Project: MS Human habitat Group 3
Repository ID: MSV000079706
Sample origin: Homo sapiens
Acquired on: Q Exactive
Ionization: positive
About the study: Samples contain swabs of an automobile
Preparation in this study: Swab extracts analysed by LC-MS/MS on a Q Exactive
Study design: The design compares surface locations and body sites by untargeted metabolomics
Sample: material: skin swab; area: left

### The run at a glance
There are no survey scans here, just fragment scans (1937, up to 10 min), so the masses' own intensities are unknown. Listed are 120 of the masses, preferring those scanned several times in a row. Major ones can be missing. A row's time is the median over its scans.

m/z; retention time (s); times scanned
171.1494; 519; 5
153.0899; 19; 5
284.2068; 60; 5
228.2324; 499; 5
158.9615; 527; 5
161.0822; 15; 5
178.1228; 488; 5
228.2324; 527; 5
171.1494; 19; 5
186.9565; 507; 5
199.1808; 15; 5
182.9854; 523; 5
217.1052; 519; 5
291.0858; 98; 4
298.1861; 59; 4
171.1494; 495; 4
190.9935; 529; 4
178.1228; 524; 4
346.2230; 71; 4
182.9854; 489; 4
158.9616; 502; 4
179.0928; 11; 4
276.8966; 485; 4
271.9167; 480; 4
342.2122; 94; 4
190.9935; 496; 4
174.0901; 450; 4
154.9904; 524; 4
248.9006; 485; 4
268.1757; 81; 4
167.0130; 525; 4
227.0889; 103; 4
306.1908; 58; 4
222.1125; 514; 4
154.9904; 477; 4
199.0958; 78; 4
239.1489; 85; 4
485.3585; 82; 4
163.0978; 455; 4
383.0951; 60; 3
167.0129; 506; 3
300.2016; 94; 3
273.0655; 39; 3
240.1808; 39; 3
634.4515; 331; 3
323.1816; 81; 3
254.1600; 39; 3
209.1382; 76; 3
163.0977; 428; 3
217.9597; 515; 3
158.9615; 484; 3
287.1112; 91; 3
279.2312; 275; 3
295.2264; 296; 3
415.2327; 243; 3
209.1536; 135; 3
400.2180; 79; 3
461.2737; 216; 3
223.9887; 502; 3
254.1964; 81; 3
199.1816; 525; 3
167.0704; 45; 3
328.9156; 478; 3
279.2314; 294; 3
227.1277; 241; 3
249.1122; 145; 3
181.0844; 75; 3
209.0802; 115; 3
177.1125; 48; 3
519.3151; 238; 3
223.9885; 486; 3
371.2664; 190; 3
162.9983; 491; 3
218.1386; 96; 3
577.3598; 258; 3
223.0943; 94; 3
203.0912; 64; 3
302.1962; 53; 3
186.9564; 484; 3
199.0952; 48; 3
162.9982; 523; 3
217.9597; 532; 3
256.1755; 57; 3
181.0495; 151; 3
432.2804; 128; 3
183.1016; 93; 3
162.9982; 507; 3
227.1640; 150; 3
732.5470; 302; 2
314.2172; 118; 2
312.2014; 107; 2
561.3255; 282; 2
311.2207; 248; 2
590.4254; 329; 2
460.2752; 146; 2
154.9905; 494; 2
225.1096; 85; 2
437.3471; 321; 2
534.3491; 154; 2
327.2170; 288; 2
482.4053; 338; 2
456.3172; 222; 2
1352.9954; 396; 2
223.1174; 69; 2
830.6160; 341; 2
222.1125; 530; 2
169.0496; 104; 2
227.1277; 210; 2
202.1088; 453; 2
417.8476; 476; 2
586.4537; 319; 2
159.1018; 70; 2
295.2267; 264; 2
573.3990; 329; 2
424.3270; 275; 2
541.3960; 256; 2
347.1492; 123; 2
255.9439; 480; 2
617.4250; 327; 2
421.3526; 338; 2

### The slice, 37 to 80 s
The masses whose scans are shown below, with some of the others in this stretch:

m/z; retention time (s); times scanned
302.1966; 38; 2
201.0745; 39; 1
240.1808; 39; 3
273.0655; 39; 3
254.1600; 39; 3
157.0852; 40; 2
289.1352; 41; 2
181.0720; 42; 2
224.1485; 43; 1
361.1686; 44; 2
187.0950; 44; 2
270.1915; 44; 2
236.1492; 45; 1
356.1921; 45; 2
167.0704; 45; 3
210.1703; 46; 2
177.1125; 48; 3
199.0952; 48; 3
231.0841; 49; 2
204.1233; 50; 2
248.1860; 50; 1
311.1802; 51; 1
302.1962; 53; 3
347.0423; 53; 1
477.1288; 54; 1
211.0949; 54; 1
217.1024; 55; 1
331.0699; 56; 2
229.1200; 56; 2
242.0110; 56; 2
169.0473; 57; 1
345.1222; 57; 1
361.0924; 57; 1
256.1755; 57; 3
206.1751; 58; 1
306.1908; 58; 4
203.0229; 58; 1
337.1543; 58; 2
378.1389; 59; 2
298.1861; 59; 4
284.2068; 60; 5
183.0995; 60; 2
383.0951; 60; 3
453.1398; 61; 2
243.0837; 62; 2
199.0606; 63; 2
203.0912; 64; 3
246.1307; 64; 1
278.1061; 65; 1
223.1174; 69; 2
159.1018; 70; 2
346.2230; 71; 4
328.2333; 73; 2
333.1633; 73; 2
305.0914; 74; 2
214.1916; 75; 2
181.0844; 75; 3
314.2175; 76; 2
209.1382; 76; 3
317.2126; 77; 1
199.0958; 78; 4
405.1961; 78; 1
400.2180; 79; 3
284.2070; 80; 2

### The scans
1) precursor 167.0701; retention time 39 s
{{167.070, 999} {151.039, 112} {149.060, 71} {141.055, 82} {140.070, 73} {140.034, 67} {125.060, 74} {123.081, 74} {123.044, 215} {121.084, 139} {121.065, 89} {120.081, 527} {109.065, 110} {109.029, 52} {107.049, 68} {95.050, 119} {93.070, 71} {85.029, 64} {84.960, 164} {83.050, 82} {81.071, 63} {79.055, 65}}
Mass differences fit H2O to 149.060, C2H2O to 125.060, CO2 to 123.081, CH2O2 to 121.065. Small ions: 141.055 C7H9O3+, 125.060 C7H9O2+, 123.081 C8H11O+, 123.044 C7H7O2+, 121.065 C8H9O+, 109.065 C7H9O+, 109.029 C6H5O2+, 107.049 C7H7O+, 95.050 C6H7O+, 93.070 C7H9+, 85.029 C4H5O2+, 83.050 C5H7O+, 81.071 C6H9+, 79.055 C6H7+.

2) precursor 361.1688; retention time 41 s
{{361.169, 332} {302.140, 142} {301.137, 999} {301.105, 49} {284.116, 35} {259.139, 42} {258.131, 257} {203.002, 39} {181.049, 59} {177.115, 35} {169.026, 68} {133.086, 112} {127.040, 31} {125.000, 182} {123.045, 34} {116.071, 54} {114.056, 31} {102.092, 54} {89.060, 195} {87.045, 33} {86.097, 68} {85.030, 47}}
Small ions: 116.071 C5H10NO2+, 102.092 C5H12NO+, 89.060 C4H9O2+, 86.097 C5H12N+.

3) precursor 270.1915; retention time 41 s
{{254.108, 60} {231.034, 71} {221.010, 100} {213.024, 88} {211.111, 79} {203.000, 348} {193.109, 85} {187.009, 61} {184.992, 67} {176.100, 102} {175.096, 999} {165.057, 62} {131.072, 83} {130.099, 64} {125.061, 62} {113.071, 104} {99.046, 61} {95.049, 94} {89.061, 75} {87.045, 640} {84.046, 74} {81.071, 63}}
Ion C11H28NO6+, likely [M+NH4]+ of C11H24O6; structure open. A better scan would help confirm this.
Peak assignments: m/z 175.096 C8H15O4+; m/z 95.049 C6H7O+; m/z 87.045 C4H7O2+

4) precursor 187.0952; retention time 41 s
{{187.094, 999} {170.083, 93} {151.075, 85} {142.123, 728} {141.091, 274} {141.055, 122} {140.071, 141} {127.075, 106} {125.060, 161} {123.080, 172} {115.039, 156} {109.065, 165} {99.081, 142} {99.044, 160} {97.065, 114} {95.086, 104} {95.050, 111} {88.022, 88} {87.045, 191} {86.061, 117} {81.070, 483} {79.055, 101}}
Mass differences fit 2 H2O to 151.075, CH2O2 to 141.091, C2H4O2 to 127.075, CH2O2 + H2O to 123.080. Small ions: 141.091 C8H13O2+, 141.055 C7H9O3+, 140.071 C7H10NO2+, 127.075 C7H11O2+, 125.060 C7H9O2+, 123.080 C8H11O+, 115.039 C5H7O3+, 109.065 C7H9O+, 99.081 C6H11O+, 99.044 C5H7O2+, 97.065 C6H9O+, 95.086 C7H11+, 95.050 C6H7O+, 87.045 C4H7O2+, 81.070 C6H9+, 79.055 C6H7+.

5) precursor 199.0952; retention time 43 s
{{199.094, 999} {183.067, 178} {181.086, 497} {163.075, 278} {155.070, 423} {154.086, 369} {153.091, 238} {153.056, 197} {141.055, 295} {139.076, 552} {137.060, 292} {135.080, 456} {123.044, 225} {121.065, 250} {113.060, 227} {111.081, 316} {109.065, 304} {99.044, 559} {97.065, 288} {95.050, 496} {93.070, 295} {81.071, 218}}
Mass differences fit H2O to 181.086, 2 H2O to 163.075, C2H4O2 to 139.076, CH2O2 + H2O to 135.080. Small ions: 155.070 C8H11O3+, 141.055 C7H9O3+, 135.080 C9H11O+, 123.044 C7H7O2+, 121.065 C8H9O+, 113.060 C6H9O2+, 111.081 C7H11O+, 109.065 C7H9O+, 99.044 C5H7O2+, 97.065 C6H9O+, 95.050 C6H7O+, 93.070 C7H9+, 81.071 C6H9+.

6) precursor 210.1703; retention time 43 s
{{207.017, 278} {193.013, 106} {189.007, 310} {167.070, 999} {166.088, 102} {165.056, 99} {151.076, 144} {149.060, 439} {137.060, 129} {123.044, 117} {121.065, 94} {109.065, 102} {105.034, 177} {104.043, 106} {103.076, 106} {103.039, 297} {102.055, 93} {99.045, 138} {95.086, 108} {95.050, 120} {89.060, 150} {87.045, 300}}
Not annotated.

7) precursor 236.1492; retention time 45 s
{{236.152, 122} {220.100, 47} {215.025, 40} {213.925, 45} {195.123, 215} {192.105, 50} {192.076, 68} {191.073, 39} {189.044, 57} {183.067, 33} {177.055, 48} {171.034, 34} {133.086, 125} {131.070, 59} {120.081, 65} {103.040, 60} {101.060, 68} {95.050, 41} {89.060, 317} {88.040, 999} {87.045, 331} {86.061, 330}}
Ion C10H22NO5+, likely [M+H]+ of C10H21NO5; structure open.
Peak assignments: m/z 236.152 precursor; m/z 195.123 C8H19O5+ (C2H3N lost); m/z 131.070 C6H11O3+ (C4H11NO2 lost); m/z 120.081 C8H10N+; m/z 103.040 C4H7O3+ (C6H15NO2 lost); m/z 101.060 C5H9O2+ (C5H13NO3 lost); m/z 89.060 C4H9O2+ (C6H13NO3 lost); m/z 88.040 C3H6NO2+ (C7H16O3 lost); m/z 87.045 C4H7O2+ (C6H15NO3 lost); m/z 86.061 C4H8NO+ (C6H14O4 lost)

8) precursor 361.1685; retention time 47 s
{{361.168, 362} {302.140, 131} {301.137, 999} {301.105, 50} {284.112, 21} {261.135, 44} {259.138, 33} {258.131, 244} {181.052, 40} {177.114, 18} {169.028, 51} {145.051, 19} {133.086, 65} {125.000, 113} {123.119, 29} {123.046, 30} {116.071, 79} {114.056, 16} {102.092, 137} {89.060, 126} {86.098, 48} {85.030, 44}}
Small ions: 116.071 C5H10NO2+, 102.092 C5H12NO+, 89.060 C4H9O2+.

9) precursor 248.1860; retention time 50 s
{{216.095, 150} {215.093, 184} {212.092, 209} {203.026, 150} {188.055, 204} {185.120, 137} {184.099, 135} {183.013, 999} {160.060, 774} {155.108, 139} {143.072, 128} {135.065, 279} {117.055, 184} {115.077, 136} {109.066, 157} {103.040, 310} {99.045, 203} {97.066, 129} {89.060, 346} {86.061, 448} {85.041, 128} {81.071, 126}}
Best ion formula, uncertain: C12H26NO4+. Much of the strong signal is not assigned to this ion.

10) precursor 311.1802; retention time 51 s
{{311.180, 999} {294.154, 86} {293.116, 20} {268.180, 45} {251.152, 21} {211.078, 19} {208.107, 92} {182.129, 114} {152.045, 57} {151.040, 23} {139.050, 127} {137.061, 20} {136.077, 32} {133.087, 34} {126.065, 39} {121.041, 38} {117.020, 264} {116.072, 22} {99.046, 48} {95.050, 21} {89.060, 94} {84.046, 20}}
Mass differences fit NH3 to 294.154. Small ions: 139.050 C6H7N2O2+, 89.060 C4H9O2+.

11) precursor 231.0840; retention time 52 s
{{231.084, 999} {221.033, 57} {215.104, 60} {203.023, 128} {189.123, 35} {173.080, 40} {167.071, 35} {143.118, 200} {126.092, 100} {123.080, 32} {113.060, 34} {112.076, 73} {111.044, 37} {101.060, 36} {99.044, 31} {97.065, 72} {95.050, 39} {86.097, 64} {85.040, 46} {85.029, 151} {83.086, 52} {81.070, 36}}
Small ions: 126.092 C7H12NO+, 112.076 C6H10NO+, 101.060 C5H9O2+, 95.050 C6H7O+, 85.040 C3H5N2O+, 81.070 C6H9+.

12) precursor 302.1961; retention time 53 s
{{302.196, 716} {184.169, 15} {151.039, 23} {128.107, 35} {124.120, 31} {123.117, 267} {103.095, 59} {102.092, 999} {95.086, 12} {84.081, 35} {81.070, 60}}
Tentatively CC1(C)CC(OC(=O)CCC(=O)O)CC(C)(C)N1CCO (C15H27NO5, [M+H]+).
Structure candidates for C15H27NO5 [M+H]+, most likely first: 66% CC1(C)CC(OC(=O)CCC(=O)O)CC(C)(C)N1CCO; 5% CC1(C)CC(O)CC(C)(C)N1CCOC(=O)CCC(=O)O; 4% CCON1C(C)(C)CC(OC(=O)CCC(=O)O)CC1(C)C; 3% CC(O)N1C(C)(C)CC(OC(=O)CCC(=O)O)CC1(C)C; 22% none of these
Peak assignments: m/z 302.196 precursor; m/z 123.117 C9H15+ (C6H13NO5 lost); m/z 102.092 C5H12NO+; m/z 81.070 C6H9+

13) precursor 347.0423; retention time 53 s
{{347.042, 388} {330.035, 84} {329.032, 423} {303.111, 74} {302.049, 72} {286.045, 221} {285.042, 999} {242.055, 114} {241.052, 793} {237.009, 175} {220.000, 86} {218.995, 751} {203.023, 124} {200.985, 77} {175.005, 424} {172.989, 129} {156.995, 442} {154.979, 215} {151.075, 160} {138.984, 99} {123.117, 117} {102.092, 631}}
Mass differences fit H2O to 329.032. Small ions: 123.117 C9H15+, 102.092 C5H12NO+.

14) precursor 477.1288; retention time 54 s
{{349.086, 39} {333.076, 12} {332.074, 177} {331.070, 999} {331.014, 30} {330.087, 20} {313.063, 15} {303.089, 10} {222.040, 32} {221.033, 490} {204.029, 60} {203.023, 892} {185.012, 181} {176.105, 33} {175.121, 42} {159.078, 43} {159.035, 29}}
Reads as metal adduct ion.

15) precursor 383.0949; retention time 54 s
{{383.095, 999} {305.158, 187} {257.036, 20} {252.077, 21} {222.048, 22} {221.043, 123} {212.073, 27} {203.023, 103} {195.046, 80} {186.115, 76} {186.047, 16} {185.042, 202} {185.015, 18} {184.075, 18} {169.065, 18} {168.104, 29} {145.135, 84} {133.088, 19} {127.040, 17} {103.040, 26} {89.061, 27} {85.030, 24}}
Ion C15H20NaO10+, likely [M+Na]+ of C15H20O10; structure open.

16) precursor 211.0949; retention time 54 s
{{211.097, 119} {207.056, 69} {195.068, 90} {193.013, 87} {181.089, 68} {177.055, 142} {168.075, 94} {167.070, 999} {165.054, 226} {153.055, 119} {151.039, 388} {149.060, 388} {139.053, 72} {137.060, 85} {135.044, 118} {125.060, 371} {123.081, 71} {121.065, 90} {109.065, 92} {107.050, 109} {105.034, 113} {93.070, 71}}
Best ion formula, uncertain: C9H16NaO4+. A better scan would help confirm this.

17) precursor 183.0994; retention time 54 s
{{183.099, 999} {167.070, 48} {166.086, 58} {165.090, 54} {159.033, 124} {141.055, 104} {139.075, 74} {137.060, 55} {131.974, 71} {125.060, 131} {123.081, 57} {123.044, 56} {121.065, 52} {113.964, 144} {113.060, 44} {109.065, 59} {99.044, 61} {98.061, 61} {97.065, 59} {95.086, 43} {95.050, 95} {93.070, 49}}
Mass differences fit H2O to 165.090. Small ions: 125.060 C7H9O2+, 123.044 C7H7O2+, 113.060 C6H9O2+, 109.065 C7H9O+.

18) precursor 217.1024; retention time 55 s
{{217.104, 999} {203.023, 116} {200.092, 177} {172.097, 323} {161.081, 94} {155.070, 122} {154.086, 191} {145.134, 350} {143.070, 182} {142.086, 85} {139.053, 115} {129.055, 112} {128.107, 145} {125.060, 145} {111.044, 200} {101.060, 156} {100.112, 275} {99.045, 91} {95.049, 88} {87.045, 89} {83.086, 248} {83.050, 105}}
Small ions: 145.134 C7H17N2O+, 142.086 C7H12NO2+, 128.107 C7H14NO+, 125.060 C7H9O2+, 111.044 C6H7O2+, 101.060 C5H9O2+, 100.112 C6H14N+, 99.045 C5H7O2+, 95.049 C6H7O+, 87.045 C4H7O2+, 83.086 C6H11+, 83.050 C5H7O+.

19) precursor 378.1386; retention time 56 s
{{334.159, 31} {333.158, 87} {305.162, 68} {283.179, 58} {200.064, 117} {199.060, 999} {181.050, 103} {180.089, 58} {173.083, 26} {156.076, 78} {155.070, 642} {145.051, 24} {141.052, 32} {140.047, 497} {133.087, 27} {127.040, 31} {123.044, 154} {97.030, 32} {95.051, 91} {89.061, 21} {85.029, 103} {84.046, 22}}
Comes out with scan 15, and together they fit one molecule, C15H20O10, as [M+Na]+ there and [M+NH4]+ here. [M+NH4]+ of C15H20O10: Glucosyringic acid, COc1cc(C(=O)O)cc(OC)c1OC1OC(CO)C(O)C(O)C1O, or an isomer much like it. Class: Tannins.
Structure candidates for C15H20O10 [M+NH4]+, most likely first: 40% Glucosyringic acid, COc1cc(C(=O)O)cc(OC)c1OC1OC(CO)C(O)C(O)C1O; 12% Benzoic acid + 1O, 2MeO, O-Hex, COc1cc(C(=O)OC2OC(CO)C(O)C(O)C2O)cc(OC)c1O; 48% none of these
Peak assignments: m/z 199.060 C9H11O5+ (C6H13NO5 lost); m/z 181.050 C9H9O4+ (C6H15NO6 lost); m/z 155.070 C8H11O3+; m/z 140.047 C7H8O3+•; m/z 123.044 C7H7O2+; m/z 85.029 C4H5O2+

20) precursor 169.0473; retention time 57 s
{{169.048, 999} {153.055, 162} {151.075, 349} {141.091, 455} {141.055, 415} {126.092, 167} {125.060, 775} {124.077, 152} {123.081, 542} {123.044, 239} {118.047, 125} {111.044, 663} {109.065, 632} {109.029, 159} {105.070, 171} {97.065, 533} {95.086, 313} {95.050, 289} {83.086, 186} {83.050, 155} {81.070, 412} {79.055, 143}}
Best ion formula, uncertain: C6H10NaO4+. The call may need more than this one scan.

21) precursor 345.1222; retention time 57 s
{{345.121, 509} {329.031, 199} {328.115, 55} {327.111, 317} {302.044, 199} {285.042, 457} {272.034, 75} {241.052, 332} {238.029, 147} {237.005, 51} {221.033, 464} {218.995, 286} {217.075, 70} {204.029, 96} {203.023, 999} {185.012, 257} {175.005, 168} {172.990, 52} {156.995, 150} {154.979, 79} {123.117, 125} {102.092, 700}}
Mass differences fit H2O to 327.111. Small ions: 123.117 C9H15+, 102.092 C5H12NO+.

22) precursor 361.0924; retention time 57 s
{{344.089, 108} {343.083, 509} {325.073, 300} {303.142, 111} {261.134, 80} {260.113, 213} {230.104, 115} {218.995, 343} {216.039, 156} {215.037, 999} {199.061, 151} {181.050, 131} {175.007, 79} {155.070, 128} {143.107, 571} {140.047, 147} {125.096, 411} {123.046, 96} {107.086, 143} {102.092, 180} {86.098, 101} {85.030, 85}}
Mass differences fit H2O to 343.083. Small ions: 155.070 C8H11O3+, 143.107 C8H15O2+, 125.096 C8H13O+, 107.086 C8H11+, 102.092 C5H12NO+.

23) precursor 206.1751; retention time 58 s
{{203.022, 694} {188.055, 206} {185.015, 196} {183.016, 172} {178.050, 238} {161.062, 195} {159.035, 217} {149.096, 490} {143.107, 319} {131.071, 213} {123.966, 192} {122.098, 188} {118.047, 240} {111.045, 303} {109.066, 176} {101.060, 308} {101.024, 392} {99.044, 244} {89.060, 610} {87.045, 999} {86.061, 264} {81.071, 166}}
Best ion formula, uncertain: C10H24NO3+. Much of the strong signal is not assigned to this ion.

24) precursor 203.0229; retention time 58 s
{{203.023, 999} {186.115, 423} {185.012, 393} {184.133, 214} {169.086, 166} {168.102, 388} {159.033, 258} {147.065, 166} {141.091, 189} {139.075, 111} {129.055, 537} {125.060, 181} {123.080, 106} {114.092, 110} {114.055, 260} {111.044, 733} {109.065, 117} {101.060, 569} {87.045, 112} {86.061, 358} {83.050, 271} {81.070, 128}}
Mass differences fit H2O to 185.012, CO2 to 159.033. Small ions: 129.055 C6H9O3+, 125.060 C7H9O2+, 114.055 C5H8NO2+, 111.044 C6H7O2+, 87.045 C4H7O2+, 86.061 C4H8NO+, 83.050 C5H7O+.

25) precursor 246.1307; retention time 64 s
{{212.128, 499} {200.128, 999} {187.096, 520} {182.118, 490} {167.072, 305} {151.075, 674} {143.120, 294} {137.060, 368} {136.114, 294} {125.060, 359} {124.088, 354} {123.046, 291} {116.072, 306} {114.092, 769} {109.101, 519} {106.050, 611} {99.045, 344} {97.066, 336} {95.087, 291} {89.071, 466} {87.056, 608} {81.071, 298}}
Small ions: 109.101 C8H13+, 106.050 C3H8NO3+.

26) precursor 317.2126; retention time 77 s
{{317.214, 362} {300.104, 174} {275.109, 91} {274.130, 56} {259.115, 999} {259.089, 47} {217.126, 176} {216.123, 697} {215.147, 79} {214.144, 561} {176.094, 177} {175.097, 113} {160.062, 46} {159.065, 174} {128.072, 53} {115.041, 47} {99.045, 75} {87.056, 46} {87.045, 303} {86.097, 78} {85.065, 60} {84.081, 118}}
Small ions: 99.045 C5H7O2+, 87.045 C4H7O2+, 86.097 C5H12N+, 85.065 C5H9O+, 84.081 C5H10N+.

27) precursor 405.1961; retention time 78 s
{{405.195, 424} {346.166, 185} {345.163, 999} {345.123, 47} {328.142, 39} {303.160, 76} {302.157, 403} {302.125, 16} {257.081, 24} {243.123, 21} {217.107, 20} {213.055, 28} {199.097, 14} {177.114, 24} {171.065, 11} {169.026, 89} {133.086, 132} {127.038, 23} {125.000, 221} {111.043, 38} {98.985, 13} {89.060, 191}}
Small ions: 89.060 C4H9O2+.

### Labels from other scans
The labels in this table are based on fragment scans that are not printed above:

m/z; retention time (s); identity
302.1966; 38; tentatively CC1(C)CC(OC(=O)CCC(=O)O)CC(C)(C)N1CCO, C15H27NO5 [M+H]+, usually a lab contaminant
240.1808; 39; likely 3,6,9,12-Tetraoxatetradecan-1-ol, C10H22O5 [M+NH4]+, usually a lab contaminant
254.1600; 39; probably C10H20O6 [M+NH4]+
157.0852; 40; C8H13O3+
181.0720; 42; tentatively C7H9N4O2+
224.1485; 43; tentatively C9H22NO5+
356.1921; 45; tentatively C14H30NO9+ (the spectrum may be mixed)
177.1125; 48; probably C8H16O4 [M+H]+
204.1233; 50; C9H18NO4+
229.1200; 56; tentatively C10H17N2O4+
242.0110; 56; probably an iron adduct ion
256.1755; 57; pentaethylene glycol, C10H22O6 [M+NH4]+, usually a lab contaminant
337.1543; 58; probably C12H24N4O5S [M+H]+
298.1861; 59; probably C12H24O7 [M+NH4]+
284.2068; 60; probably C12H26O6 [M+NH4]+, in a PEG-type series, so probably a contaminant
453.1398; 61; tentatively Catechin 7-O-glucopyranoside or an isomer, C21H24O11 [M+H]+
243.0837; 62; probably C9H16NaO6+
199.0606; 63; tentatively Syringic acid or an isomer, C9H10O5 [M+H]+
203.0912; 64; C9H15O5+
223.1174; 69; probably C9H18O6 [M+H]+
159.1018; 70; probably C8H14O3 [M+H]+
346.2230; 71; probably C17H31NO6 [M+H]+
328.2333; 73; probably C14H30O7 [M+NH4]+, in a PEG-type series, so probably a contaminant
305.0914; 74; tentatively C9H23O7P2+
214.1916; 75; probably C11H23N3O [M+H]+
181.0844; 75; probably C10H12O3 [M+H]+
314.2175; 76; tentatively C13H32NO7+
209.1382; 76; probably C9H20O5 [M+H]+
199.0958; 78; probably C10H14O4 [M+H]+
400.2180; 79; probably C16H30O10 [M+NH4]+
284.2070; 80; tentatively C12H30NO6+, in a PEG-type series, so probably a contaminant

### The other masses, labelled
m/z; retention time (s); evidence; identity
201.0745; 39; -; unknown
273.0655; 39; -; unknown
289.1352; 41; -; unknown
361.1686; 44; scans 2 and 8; unknown
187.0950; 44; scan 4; unknown
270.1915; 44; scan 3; probably C11H24O6 [M+NH4]+
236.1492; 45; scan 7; probably C10H21NO5 [M+H]+
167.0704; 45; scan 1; unknown
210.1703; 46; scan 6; unknown
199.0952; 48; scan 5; unknown
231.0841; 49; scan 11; unknown
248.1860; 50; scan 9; tentatively C12H26NO4+ (the spectrum may be mixed)
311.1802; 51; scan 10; unknown
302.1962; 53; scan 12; tentatively CC1(C)CC(OC(=O)CCC(=O)O)CC(C)(C)N1CCO, C15H27NO5 [M+H]+, usually a lab contaminant
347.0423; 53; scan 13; unknown
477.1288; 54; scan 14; probably a metal adduct ion
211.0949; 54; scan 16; tentatively C9H16NaO4+
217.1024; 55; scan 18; unknown
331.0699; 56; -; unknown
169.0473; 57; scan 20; tentatively C6H10NaO4+
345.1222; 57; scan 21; unknown
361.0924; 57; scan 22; unknown
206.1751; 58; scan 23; tentatively C10H24NO3+ (the spectrum may be mixed)
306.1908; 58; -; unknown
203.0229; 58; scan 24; unknown
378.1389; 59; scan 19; Glucosyringic acid or an isomer, C15H20O10 [M+NH4]+
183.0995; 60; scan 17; unknown
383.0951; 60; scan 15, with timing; probably [M+Na]+ of the molecule that gives 378.1389 (Glucosyringic acid or an isomer)
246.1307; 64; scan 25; unknown
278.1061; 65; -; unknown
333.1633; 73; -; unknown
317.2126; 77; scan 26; unknown
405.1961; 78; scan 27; unknown

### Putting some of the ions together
- At 59 s, 2 masses probably come from one molecule, Glucosyringic acid or an isomer (C15H20O10): 378.1389 [M+NH4]+ and 383.0951 [M+Na]+.